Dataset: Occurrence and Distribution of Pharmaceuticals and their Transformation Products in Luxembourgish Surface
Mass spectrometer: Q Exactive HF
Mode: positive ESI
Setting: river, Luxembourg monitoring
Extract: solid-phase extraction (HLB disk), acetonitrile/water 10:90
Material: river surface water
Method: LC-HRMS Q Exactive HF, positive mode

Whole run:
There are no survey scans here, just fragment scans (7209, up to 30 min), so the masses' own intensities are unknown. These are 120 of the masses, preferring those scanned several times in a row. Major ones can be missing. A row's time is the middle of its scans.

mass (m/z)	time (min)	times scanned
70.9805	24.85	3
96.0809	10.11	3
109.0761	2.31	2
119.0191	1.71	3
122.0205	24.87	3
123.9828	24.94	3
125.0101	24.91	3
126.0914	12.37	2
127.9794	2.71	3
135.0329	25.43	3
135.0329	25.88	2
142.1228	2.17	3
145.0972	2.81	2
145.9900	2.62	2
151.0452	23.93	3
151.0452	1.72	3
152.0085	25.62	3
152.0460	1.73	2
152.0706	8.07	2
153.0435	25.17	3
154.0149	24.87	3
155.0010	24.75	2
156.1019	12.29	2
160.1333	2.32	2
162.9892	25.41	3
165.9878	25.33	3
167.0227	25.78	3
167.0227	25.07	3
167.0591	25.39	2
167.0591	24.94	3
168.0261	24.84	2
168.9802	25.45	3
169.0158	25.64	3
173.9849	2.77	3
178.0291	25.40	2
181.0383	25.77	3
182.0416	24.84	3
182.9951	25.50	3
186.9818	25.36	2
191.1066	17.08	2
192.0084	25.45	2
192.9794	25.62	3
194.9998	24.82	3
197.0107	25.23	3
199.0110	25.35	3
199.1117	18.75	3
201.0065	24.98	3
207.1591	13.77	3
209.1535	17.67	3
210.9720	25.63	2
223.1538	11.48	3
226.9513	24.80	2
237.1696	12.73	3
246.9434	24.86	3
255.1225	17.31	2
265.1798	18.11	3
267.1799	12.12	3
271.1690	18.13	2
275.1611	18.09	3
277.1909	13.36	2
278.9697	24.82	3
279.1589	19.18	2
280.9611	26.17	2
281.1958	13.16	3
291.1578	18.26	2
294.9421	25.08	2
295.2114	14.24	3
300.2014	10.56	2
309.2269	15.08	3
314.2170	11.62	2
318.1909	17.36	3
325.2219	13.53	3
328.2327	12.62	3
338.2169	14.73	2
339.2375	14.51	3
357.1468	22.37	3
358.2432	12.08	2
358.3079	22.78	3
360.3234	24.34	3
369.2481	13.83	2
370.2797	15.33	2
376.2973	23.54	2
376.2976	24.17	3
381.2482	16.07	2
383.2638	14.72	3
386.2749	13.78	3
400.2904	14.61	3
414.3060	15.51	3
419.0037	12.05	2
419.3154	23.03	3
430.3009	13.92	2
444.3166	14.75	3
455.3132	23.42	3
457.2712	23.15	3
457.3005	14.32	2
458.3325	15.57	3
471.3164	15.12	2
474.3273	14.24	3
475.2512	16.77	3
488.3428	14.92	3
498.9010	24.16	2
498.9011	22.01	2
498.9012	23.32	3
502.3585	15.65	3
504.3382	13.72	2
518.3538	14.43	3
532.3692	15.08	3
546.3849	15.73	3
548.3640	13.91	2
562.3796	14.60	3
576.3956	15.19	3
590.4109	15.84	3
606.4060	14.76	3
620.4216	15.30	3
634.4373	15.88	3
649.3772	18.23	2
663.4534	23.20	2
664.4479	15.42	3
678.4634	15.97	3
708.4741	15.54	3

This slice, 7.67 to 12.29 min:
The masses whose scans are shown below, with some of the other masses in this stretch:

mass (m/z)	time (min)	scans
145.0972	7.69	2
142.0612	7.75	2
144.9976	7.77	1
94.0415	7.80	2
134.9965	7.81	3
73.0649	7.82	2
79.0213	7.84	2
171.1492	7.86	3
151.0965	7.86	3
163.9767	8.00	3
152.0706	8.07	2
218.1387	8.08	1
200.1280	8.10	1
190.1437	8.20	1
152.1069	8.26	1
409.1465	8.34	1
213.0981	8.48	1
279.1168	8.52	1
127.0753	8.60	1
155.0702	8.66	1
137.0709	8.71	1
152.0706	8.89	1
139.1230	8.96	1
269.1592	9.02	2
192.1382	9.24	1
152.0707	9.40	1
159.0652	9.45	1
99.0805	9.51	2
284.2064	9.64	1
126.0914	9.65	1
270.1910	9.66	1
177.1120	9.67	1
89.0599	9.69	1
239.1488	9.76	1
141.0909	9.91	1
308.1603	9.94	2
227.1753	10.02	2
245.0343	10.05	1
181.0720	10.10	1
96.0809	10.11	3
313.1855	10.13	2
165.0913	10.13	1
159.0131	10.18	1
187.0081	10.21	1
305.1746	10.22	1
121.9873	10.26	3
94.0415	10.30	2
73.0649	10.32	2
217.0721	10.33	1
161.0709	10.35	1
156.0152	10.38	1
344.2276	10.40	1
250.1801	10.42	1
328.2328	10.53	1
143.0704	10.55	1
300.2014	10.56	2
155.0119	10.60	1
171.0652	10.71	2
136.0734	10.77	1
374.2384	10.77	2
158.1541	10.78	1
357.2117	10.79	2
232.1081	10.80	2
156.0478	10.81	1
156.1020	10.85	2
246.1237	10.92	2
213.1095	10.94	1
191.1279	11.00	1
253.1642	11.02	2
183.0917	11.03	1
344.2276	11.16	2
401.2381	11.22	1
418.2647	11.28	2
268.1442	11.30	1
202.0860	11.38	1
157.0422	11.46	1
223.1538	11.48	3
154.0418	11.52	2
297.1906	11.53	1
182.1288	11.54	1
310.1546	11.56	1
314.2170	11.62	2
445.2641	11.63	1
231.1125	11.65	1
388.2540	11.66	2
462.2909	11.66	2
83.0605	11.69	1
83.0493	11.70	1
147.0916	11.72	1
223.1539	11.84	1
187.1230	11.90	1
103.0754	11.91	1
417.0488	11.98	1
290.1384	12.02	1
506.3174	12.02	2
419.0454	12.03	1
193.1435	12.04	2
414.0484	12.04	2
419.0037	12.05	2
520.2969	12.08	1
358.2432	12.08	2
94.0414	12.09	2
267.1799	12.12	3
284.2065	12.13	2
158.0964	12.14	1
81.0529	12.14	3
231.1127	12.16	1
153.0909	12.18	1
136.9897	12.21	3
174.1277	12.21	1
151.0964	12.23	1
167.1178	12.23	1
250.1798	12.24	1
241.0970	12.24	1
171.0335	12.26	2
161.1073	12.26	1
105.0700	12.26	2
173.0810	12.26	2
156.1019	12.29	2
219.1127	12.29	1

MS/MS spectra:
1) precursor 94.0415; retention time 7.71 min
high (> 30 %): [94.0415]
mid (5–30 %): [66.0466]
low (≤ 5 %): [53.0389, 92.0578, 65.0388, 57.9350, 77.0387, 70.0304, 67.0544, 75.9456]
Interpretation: Neutral losses: CO to 66.0466. Fragments with one fitting formula: 77.0387 C6H5+, 65.0388 C5H5+, 53.0389 C4H5+.

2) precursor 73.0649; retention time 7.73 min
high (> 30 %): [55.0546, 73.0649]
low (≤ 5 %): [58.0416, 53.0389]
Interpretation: C4H9O+; most likely C4H8O as [M+H]+. No structure assigned. Estimated probability 0.95. Class: Organooxygen compounds.
Chance of each structure for C4H8O [M+H]+:
Butanone, CCC(C)=O (0.47)
2-methylpropanal, CC(C)C=O (0.11)
other (0.42)
Annotated peaks:
55.0546 = C4H7+ (loss of H2O)
73.0649 = C4H9O+ (precursor)

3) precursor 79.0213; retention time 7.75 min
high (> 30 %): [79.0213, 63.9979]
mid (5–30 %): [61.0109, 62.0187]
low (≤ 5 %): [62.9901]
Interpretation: Dimethyl sulfoxide, C[S+](C)[O-]; C2H6OS, [M+H]+. No standard was run. Estimated probability 0.90.
Chance of each structure for C2H6OS [M+H]+:
Dimethyl sulfoxide, C[S+](C)[O-] (0.90)
other (0.10)
Annotated peaks:
61.0109 = C2H5S+ (loss of H2O)
79.0213 = C2H7OS+ (precursor)

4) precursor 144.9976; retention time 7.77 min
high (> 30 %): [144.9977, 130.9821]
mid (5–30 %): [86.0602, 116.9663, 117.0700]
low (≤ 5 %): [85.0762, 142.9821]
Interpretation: Reads as inorganic or metal-containing ion. Estimated probability 0.80.

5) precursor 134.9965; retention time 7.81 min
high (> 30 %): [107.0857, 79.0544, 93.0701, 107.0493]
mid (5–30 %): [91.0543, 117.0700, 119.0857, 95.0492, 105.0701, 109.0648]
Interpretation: No annotation.

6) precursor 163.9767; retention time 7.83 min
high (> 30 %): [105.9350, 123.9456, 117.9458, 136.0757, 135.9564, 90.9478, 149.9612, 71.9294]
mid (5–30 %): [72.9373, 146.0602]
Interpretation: Reads as inorganic or metal-containing ion. Estimated probability 0.80.

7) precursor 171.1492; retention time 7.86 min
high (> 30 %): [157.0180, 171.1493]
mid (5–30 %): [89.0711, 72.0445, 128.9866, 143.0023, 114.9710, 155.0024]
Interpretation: Ion formula probably C9H19N2O+. Some main peaks are unassigned, so the spectrum may be mixed.

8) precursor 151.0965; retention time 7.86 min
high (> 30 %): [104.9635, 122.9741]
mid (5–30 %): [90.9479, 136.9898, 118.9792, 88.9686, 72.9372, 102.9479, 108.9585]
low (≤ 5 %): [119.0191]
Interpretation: C6H15O4+; most likely C6H14O4 as [M+H]+. No structure assigned. Some main peaks are unassigned, so the spectrum may be mixed.

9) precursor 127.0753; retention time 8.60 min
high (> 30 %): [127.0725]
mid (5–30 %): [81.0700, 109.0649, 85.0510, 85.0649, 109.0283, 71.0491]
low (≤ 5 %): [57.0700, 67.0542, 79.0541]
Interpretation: Neutral losses: H2O to 109.0649, C2H2O to 85.0649, CH2O2 to 81.0700, C2H4O2 to 67.0542. Fragments with one fitting formula: 109.0649 C7H9O+, 85.0649 C5H9O+, 81.0700 C6H9+, 79.0541 C6H7+, 71.0491 C4H7O+, 67.0542 C5H7+, 57.0700 C4H9+.

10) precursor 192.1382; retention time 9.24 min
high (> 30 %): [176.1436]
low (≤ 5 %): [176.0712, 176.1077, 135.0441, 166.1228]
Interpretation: Ion formula probably C12H18NO+.

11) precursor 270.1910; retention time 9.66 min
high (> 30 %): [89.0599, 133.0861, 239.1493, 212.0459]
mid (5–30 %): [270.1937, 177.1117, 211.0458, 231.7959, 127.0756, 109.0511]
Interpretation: Tentatively 2,5,8,11,14-Pentaoxahexadecan-16-ol, COCCOCCOCCOCCOCCO (C11H24O6, [M+NH4]+). Estimated probability 0.58.
Chance of each structure for C11H24O6 [M+NH4]+:
2,5,8,11,14-Pentaoxahexadecan-16-ol, COCCOCCOCCOCCOCCO (0.58)
other (0.42)
Annotated peaks:
89.0599 = C4H9O2+
127.0756 = C7H11O2+
133.0861 = C6H13O3+
177.1117 = C8H17O4+
239.1493 = C10H23O6+ (loss of CH5N)
270.1937 = C11H28NO6+ (precursor)

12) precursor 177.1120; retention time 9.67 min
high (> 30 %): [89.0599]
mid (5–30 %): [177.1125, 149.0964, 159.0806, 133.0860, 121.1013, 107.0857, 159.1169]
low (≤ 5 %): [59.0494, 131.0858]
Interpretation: The ion is C8H17O4+. Estimated probability 1.00.
Annotated peaks:
59.0494 = C3H7O+
89.0599 = C4H9O2+ (loss of C4H8O2)
133.0860 = C6H13O3+ (loss of C2H4O)
177.1125 = C8H17O4+ (precursor)

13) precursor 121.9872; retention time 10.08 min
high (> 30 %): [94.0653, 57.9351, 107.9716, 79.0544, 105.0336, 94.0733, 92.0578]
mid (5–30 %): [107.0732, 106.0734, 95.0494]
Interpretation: No confident match or formula.

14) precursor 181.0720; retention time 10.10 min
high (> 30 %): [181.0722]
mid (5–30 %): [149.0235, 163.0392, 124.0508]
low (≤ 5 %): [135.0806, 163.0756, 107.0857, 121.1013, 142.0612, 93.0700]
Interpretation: C7H9N4O2+; most likely C7H8N4O2 as [M+H]+. No structure assigned.

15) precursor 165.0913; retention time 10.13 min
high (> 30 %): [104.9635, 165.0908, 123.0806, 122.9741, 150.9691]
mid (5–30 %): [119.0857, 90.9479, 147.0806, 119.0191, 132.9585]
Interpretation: Ion formula probably C10H13O2+.

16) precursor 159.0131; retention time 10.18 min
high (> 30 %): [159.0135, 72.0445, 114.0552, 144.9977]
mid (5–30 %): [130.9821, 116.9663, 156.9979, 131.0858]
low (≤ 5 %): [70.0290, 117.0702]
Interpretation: Neutral losses: C2H4 to 130.9821, C3H6 to 116.9663.

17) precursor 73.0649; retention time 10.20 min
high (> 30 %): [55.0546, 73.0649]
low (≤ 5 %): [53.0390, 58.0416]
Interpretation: C4H9O+; most likely C4H8O as [M+H]+. No structure assigned. Estimated probability 0.95. Class: Organooxygen compounds.
Chance of each structure for C4H8O [M+H]+:
Butanone, CCC(C)=O (0.47)
2-methylpropanal, CC(C)C=O (0.11)
other (0.42)
Annotated peaks:
55.0546 = C4H7+ (loss of H2O)
73.0649 = C4H9O+ (precursor)

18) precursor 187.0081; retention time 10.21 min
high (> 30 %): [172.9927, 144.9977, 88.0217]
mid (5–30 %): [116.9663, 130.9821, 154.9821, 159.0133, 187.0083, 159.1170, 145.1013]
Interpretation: Neutral losses: CO to 159.0133, CH4O to 154.9821, C2H2O to 144.9977.

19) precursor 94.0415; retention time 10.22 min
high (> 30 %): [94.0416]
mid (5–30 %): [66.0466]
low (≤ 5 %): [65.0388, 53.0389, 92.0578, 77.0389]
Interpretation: Neutral losses: CO to 66.0466. Fragments with one fitting formula: 65.0388 C5H5+, 53.0389 C4H5+.

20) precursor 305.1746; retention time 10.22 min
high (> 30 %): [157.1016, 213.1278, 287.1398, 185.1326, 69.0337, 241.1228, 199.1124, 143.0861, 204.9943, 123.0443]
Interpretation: Ion formula probably C18H25O4+. Estimated probability 0.88.
Chance of each structure for C18H24O4 [M+H]+:
COC(=O)C(C(=O)OC)=C1C=C2C=C(C)CCC2C(C)(C)C1 (0.14)
C=C1C(=O)OC2C1CCC(C)=C1CCC(C)(OC(=O)CC)C12 (0.06)
COC(=O)C(C(=O)OC)c1c(C)cc2c(c1C)CCC(C)C2 (0.05)
other (0.75)
Annotated peaks:
69.0337 = C4H5O+
123.0443 = C7H7O2+
143.0861 = C11H11+
157.1016 = C12H13+
185.1326 = C14H17+
199.1124 = C14H15O+
213.1278 = C15H17O+ (loss of C3H8O3)
241.1228 = C16H17O2+

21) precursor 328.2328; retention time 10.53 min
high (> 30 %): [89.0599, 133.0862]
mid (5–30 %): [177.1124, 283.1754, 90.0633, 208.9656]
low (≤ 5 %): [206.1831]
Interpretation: C14H34NO7+; most likely C14H30O7 as [M+NH4]+. No structure assigned. Estimated probability 0.93. Class: Organooxygen compounds.
Chance of each structure for C14H30O7 [M+NH4]+:
CCOCCOCCOCCOCCOCCOCCO (0.43)
CCC(O)COCCOCCOCCOCCOCCO (0.03)
other (0.54)
Annotated peaks:
89.0599 = C4H9O2+
133.0862 = C6H13O3+
177.1124 = C8H17O4+
283.1754 = C12H27O7+ (loss of C2H7N)

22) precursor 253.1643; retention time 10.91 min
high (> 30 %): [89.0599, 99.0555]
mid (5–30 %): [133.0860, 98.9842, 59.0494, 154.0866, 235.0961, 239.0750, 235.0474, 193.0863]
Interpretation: C11H25O6+; most likely C11H24O6 as [M+H]+. No structure assigned. Estimated probability 0.95. Class: Organooxygen compounds.
Chance of each structure for C11H24O6 [M+H]+:
2,5,8,11,14-Pentaoxahexadecan-16-ol, COCCOCCOCCOCCOCCO (0.06)
OCCCOCCOCCOCCOCCO (in silico) (0.04)
other (0.90)
Annotated peaks:
59.0494 = C3H7O+
89.0599 = C4H9O2+
133.0860 = C6H13O3+

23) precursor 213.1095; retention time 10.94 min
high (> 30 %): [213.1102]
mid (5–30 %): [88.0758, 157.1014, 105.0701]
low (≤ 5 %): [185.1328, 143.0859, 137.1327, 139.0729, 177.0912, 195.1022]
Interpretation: Fragments with one fitting formula: 88.0758 C4H10NO+.

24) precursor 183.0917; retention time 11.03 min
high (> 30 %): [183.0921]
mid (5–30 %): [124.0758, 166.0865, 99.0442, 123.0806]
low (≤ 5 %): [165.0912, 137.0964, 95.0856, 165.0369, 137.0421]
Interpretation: Fragments with one fitting formula: 95.0856 C7H11+.

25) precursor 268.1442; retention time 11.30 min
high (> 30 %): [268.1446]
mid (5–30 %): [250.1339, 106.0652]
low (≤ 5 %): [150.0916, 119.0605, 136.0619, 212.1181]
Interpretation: C16H18N3O+; most likely C16H17N3O as [M+H]+. No structure assigned. Estimated probability 0.95.
Annotated peaks:
106.0652 = C7H8N+
119.0605 = C7H7N2+
150.0916 = C9H12NO+
212.1181 = C13H14N3+ (loss of C3H4O)
250.1339 = C16H16N3+ (loss of H2O)
268.1446 = C16H18N3O+ (precursor)

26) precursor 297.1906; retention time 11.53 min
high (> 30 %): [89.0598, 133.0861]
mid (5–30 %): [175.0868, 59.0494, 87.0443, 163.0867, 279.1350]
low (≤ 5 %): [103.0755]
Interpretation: C13H29O7+; most likely C13H28O7 as [M+H]+. No structure assigned. Estimated probability 0.96. Class: Organooxygen compounds.
Chance of each structure for C13H28O7 [M+H]+:
hexaethylene glycol monomethyl ether, COCCOCCOCCOCCOCCOCCO (0.19)
CC(CO)OCCOCCOCCOCCOCCO (in silico) (0.11)
OCCCOCCOCCOCCOCCOCCO (0.10)
CC(O)COCCOCCOCCOCCOCCO (0.09)
other (0.51)
Annotated peaks:
59.0494 = C3H7O+
87.0443 = C4H7O2+
89.0598 = C4H9O2+
133.0861 = C6H13O3+

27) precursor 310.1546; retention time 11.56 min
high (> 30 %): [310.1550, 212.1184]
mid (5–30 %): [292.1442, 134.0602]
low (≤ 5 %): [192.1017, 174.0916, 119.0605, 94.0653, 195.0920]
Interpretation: C18H20N3O2+; most likely C18H19N3O2 as [M+H]+. No structure assigned. Estimated probability 0.95. Class: Benzene and substituted derivatives.
Chance of each structure for C18H19N3O2 [M+H]+:
CC(=O)CCC(=O)NC(=Nc1ccccc1)Nc1ccccc1 (in silico) (0.16)
other (0.84)
Annotated peaks:
119.0605 = C7H7N2+
134.0602 = C8H8NO+
174.0916 = C11H12NO+
192.1017 = C11H14NO2+
212.1184 = C13H14N3+ (loss of C5H6O2)
292.1442 = C18H18N3O+ (loss of H2O)
310.1550 = C18H20N3O2+ (precursor)

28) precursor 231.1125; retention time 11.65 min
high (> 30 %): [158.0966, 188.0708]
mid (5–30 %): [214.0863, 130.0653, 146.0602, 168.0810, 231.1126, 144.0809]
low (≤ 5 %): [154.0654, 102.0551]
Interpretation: Putatively Tetrahydroharman-3-carboxylic acid (C13H14N2O2, [M+H]+): CC1NC(C(=O)O)Cc2c1[nH]c1ccccc21. Compound class: Harmala alkaloids.
Annotated peaks:
102.0551 = C4H8NO2+
130.0653 = C9H8N+ indolylmethyl (quinolinium)
144.0809 = C10H10N+ (loss of C3H5NO2)
146.0602 = C9H8NO+ (loss of C4H7NO)
154.0654 = C11H8N+ (loss of C2H7NO2)
158.0966 = C11H12N+ (loss of C2H3NO2)
168.0810 = C12H10N+ (loss of CH5NO2)
188.0708 = C11H10NO2+ (loss of C2H5N)
214.0863 = C13H12NO2+ (loss of NH3)
231.1126 = C13H15N2O2+ (precursor)

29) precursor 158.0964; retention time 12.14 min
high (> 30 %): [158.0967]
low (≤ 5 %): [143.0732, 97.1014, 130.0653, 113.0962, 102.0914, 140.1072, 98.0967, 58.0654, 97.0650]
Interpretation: The ion is C11H12N+. Possibly formed in the source.

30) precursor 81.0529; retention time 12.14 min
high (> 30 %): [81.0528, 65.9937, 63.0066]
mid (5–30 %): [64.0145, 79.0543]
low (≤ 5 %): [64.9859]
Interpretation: Ion formula probably C5H6N+. The selected precursor is its M+1 isotope peak.

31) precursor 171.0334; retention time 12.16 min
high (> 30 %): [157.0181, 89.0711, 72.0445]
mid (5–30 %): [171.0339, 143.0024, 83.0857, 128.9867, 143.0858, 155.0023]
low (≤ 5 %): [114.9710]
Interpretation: Probably not a sample metabolite as such: calcium adduct ion, CaC7H10NNa+. Estimated probability 0.72.

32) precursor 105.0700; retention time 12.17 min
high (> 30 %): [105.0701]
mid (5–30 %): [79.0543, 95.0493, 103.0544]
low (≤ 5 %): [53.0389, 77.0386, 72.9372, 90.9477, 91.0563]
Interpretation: The ion is C8H9+. Possibly formed in the source.

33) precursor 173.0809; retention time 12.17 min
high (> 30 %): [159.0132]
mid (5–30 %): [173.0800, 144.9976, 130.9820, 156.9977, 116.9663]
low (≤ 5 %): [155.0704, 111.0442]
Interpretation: Ion formula probably C8H13O4+. Possibly formed in the source. Some main peaks are unassigned, so the spectrum may be mixed.

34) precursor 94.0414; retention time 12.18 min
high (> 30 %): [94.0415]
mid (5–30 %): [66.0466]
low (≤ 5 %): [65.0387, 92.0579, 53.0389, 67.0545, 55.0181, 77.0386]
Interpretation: Neutral losses: CO to 66.0466. Fragments with one fitting formula: 65.0387 C5H5+, 53.0389 C4H5+.

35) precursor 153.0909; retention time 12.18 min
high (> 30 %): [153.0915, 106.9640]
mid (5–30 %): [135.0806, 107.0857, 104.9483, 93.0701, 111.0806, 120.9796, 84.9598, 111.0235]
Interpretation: The ion is C9H13O2+. Estimated probability 0.96.
Annotated peaks:
93.0701 = C7H9+ (loss of C2H4O2)
107.0857 = C8H11+ (loss of CH2O2)
111.0806 = C7H11O+ (loss of C2H2O)
135.0806 = C9H11O+ (loss of H2O)
153.0915 = C9H13O2+ (precursor)

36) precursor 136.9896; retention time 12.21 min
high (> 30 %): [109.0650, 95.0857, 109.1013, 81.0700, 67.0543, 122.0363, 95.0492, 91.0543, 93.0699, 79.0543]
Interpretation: Probably not a sample metabolite as such: iron adduct ion, FeC2H9O3+. This scan alone may not settle the call. Estimated probability 0.95.

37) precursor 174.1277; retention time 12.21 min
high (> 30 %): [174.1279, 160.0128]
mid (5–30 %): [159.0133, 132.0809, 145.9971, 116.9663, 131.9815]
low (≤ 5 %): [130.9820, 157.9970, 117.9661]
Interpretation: Ion formula probably C12H16N+. This ion alone may not settle the call.

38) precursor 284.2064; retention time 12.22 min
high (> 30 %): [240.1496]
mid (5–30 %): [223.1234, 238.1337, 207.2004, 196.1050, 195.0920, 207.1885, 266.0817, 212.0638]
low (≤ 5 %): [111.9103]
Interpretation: The ion is C12H30NO6+. This scan alone may not settle the call.

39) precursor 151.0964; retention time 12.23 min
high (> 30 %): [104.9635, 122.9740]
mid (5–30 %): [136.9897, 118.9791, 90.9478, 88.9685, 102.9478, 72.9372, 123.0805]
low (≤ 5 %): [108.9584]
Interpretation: C6H15O4+; most likely C6H14O4 as [M+H]+. No structure assigned. Some main peaks are unassigned, so the spectrum may be mixed.

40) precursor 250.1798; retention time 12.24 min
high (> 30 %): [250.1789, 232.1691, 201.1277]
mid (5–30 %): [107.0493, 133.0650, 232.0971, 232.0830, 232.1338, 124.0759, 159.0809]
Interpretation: Neutral losses: H2O to 232.1691. Formula candidates: C15H24NO2+, score 0.93. Top candidate: [M+H]+ of C15H23NO2. If C15H24NO2+: fragment formulas: 232.1691 C15H22NO+, 201.1277 C14H17O+, 133.0650 C9H9O+, 124.0759 C7H10NO+, 107.0493 C7H7O+. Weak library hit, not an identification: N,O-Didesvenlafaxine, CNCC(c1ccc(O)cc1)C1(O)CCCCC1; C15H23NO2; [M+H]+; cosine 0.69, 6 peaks.

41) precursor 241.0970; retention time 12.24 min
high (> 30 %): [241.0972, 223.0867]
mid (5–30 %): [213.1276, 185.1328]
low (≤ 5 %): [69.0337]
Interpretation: [M+H]+ of C14H12N2O2; probably O=C(O)CCc1nccc2c1[nH]c1ccccc12 or a near isomer. Estimated probability 0.70. Class: Harmala alkaloids.
Chance of each structure for C14H12N2O2 [M+H]+:
O=C(O)CCc1nccc2c1[nH]c1ccccc12 (0.37)
3-(1H-perimidin-2-yl)propanoic acid, O=C(O)CCC1=Nc2cccc3cccc(c23)N1 (0.04)
[9-(hydroxymethyl)-1,10-phenanthrolin-2-yl]methanol, OCc1ccc2ccc3ccc(CO)nc3c2n1 (0.03)
1,6-phenazinedimethanol, OCc1cccc2nc3c(CO)cccc3nc12 (0.03)
other (0.53)
Annotated peaks:
69.0337 = C4H5O+
223.0867 = C14H11N2O+ (loss of H2O)
241.0972 = C14H13N2O2+ (precursor)

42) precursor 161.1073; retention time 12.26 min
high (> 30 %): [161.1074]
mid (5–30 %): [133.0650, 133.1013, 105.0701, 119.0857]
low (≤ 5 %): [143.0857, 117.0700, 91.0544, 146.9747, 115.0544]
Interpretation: The ion is C10H13N2+.

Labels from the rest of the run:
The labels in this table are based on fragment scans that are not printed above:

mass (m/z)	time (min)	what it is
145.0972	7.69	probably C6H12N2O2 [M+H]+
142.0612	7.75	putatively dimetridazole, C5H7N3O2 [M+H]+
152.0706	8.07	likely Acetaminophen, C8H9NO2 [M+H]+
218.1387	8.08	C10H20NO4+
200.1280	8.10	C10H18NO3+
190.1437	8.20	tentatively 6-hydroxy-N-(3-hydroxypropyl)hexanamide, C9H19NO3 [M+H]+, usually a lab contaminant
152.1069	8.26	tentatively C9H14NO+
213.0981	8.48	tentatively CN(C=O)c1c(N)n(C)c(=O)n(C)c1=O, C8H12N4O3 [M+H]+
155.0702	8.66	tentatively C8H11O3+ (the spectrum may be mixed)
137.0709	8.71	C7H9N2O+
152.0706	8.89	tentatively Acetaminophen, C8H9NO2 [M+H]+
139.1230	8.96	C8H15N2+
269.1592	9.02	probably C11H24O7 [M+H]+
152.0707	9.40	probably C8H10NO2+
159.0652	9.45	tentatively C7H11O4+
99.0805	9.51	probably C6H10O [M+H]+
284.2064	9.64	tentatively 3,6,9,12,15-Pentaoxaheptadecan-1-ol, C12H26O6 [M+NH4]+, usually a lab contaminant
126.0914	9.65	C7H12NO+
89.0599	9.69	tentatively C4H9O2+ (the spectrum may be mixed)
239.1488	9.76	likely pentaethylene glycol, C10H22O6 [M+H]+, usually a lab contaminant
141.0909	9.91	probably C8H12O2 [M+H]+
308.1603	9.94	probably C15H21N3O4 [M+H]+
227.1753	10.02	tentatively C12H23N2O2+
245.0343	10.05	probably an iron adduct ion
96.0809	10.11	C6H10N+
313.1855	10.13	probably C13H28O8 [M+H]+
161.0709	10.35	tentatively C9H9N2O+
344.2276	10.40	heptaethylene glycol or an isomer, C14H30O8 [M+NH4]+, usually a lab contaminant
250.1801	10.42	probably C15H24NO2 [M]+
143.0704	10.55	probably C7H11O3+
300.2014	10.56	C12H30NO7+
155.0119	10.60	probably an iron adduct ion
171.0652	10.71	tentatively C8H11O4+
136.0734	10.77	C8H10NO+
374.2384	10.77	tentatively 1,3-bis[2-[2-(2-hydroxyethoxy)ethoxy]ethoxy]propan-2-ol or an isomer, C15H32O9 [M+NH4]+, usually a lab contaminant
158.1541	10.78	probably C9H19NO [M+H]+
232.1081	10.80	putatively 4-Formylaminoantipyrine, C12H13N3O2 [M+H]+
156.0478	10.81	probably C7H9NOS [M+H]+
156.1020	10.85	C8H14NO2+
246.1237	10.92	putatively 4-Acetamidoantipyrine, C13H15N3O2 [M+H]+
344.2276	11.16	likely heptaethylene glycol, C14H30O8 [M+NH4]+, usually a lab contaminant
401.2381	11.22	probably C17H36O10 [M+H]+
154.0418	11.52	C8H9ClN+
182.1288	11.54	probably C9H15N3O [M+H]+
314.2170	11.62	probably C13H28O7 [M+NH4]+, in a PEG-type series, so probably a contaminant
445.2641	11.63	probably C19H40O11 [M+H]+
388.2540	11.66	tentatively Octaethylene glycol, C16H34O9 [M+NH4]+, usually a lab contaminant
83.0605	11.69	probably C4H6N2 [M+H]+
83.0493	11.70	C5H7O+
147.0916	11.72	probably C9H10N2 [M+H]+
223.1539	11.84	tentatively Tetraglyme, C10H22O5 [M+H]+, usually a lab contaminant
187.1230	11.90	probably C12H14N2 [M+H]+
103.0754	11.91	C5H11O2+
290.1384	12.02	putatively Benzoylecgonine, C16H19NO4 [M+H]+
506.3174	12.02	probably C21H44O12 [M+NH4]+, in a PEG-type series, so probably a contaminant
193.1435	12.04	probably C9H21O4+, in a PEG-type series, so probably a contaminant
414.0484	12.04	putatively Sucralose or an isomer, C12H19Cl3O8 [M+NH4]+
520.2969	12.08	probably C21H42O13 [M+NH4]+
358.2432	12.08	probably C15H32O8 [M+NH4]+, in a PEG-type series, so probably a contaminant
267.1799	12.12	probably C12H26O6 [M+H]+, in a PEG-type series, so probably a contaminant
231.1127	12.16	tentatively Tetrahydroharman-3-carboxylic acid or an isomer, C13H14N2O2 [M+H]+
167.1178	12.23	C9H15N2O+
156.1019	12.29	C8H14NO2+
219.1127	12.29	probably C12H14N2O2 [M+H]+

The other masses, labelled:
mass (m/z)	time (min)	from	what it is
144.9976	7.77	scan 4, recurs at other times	probably an inorganic or metal-containing ion (perhaps background, or a peak's tail)
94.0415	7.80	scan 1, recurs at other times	unlabelled (perhaps background, or a peak's tail)
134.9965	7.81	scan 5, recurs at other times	unlabelled (perhaps background, or a peak's tail)
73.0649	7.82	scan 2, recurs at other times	probably C4H8O [M+H]+ (perhaps background, or a peak's tail)
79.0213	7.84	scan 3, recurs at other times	Dimethyl sulfoxide, C2H6OS [M+H]+, usually a lab contaminant (perhaps background, or a peak's tail)
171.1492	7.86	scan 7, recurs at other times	tentatively C9H19N2O+ (the spectrum may be mixed) (perhaps background, or a peak's tail)
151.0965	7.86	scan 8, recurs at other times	probably C6H14O4 [M+H]+ (the spectrum may be mixed) (perhaps background, or a peak's tail)
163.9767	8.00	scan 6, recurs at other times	probably an inorganic or metal-containing ion (perhaps background, or a peak's tail)
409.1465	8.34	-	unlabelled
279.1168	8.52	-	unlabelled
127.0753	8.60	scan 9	unlabelled
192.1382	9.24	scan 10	tentatively C12H18NO+
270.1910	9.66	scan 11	tentatively 2,5,8,11,14-Pentaoxahexadecan-16-ol, C11H24O6 [M+NH4]+, usually a lab contaminant
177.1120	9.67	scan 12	C8H17O4+
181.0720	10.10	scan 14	probably C7H8N4O2 [M+H]+
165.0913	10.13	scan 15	tentatively C10H13O2+
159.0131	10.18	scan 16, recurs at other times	unlabelled (perhaps background, or a peak's tail)
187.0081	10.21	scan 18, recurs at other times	unlabelled (perhaps background, or a peak's tail)
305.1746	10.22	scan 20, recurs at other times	tentatively C18H25O4+ (perhaps background, or a peak's tail)
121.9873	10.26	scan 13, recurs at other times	unlabelled (perhaps background, or a peak's tail)
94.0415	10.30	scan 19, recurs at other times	unlabelled (perhaps background, or a peak's tail)
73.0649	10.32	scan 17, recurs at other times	probably C4H8O [M+H]+ (perhaps background, or a peak's tail)
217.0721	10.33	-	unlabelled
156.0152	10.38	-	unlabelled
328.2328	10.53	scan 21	probably C14H30O7 [M+NH4]+
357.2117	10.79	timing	probably [M+H]+ of the molecule that gives 374.2384 (C15H32O9), usually a lab contaminant
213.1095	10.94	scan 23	unlabelled
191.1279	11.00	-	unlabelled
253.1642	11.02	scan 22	probably C11H24O6 [M+H]+
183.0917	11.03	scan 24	unlabelled
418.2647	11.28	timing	probably [M+NH4]+ of the molecule that gives 401.2381 (C17H36O10)
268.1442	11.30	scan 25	probably C16H17N3O [M+H]+
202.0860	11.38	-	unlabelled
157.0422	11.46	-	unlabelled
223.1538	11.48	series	likely a PEG-type polymer or detergent, one of a series with steps of C2H4O
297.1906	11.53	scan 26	probably C13H28O7 [M+H]+
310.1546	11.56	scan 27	probably C18H19N3O2 [M+H]+
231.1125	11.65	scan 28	putatively Tetrahydroharman-3-carboxylic acid, C13H14N2O2 [M+H]+
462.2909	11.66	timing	probably [M+NH4]+ of the molecule that gives 445.2641 (C19H40O11)
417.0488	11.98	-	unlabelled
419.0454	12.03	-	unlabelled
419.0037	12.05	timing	probably [M+Na]+ of the molecule that gives 414.0484 (putatively Sucralose or an isomer)
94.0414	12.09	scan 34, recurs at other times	unlabelled (perhaps background, or a peak's tail)
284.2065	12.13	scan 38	probably C12H30NO6+, in a PEG-type series, so probably a contaminant
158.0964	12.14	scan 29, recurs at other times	probably C11H12N+ (perhaps background, or a peak's tail)
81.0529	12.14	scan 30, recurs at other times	perhaps an isotope peak of C5H6N+ (perhaps background, or a peak's tail)
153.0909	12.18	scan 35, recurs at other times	C9H13O2+ (perhaps background, or a peak's tail)
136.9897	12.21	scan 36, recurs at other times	probably an iron adduct ion (perhaps background, or a peak's tail)
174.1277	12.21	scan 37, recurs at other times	tentatively C12H16N+ (perhaps background, or a peak's tail)
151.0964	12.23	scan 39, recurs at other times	probably C6H14O4 [M+H]+ (the spectrum may be mixed) (perhaps background, or a peak's tail)
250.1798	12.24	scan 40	unlabelled
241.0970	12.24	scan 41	likely O=C(O)CCc1nccc2c1[nH]c1ccccc12 or an isomer, C14H12N2O2 [M+H]+
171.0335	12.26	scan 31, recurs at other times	probably a calcium adduct ion (perhaps background, or a peak's tail)
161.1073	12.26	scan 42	probably C10H13N2+
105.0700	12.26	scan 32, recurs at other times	probably C8H9+ (perhaps background, or a peak's tail)
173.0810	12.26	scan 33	tentatively C8H13O4+ (the spectrum may be mixed)

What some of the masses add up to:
- At 10.77 min, 2 masses probably come from one molecule, tentatively 1,3-bis[2-[2-(2-hydroxyethoxy)ethoxy]ethoxy]propan-2-ol or an isomer (C15H32O9), usually a lab contaminant: 374.2384 [M+NH4]+ and 357.2117 [M+H]+.
- At 11.22 min, 2 masses probably come from one molecule, C17H36O10: 401.2381 [M+H]+ and 418.2647 [M+NH4]+.
- At 11.63 min, 2 masses probably come from one molecule, C19H40O11: 445.2641 [M+H]+ and 462.2909 [M+NH4]+.
- At 12.04 min, 2 masses probably come from one molecule, putatively Sucralose or an isomer (C12H19Cl3O8): 414.0484 [M+NH4]+ and 419.0037 [M+Na]+.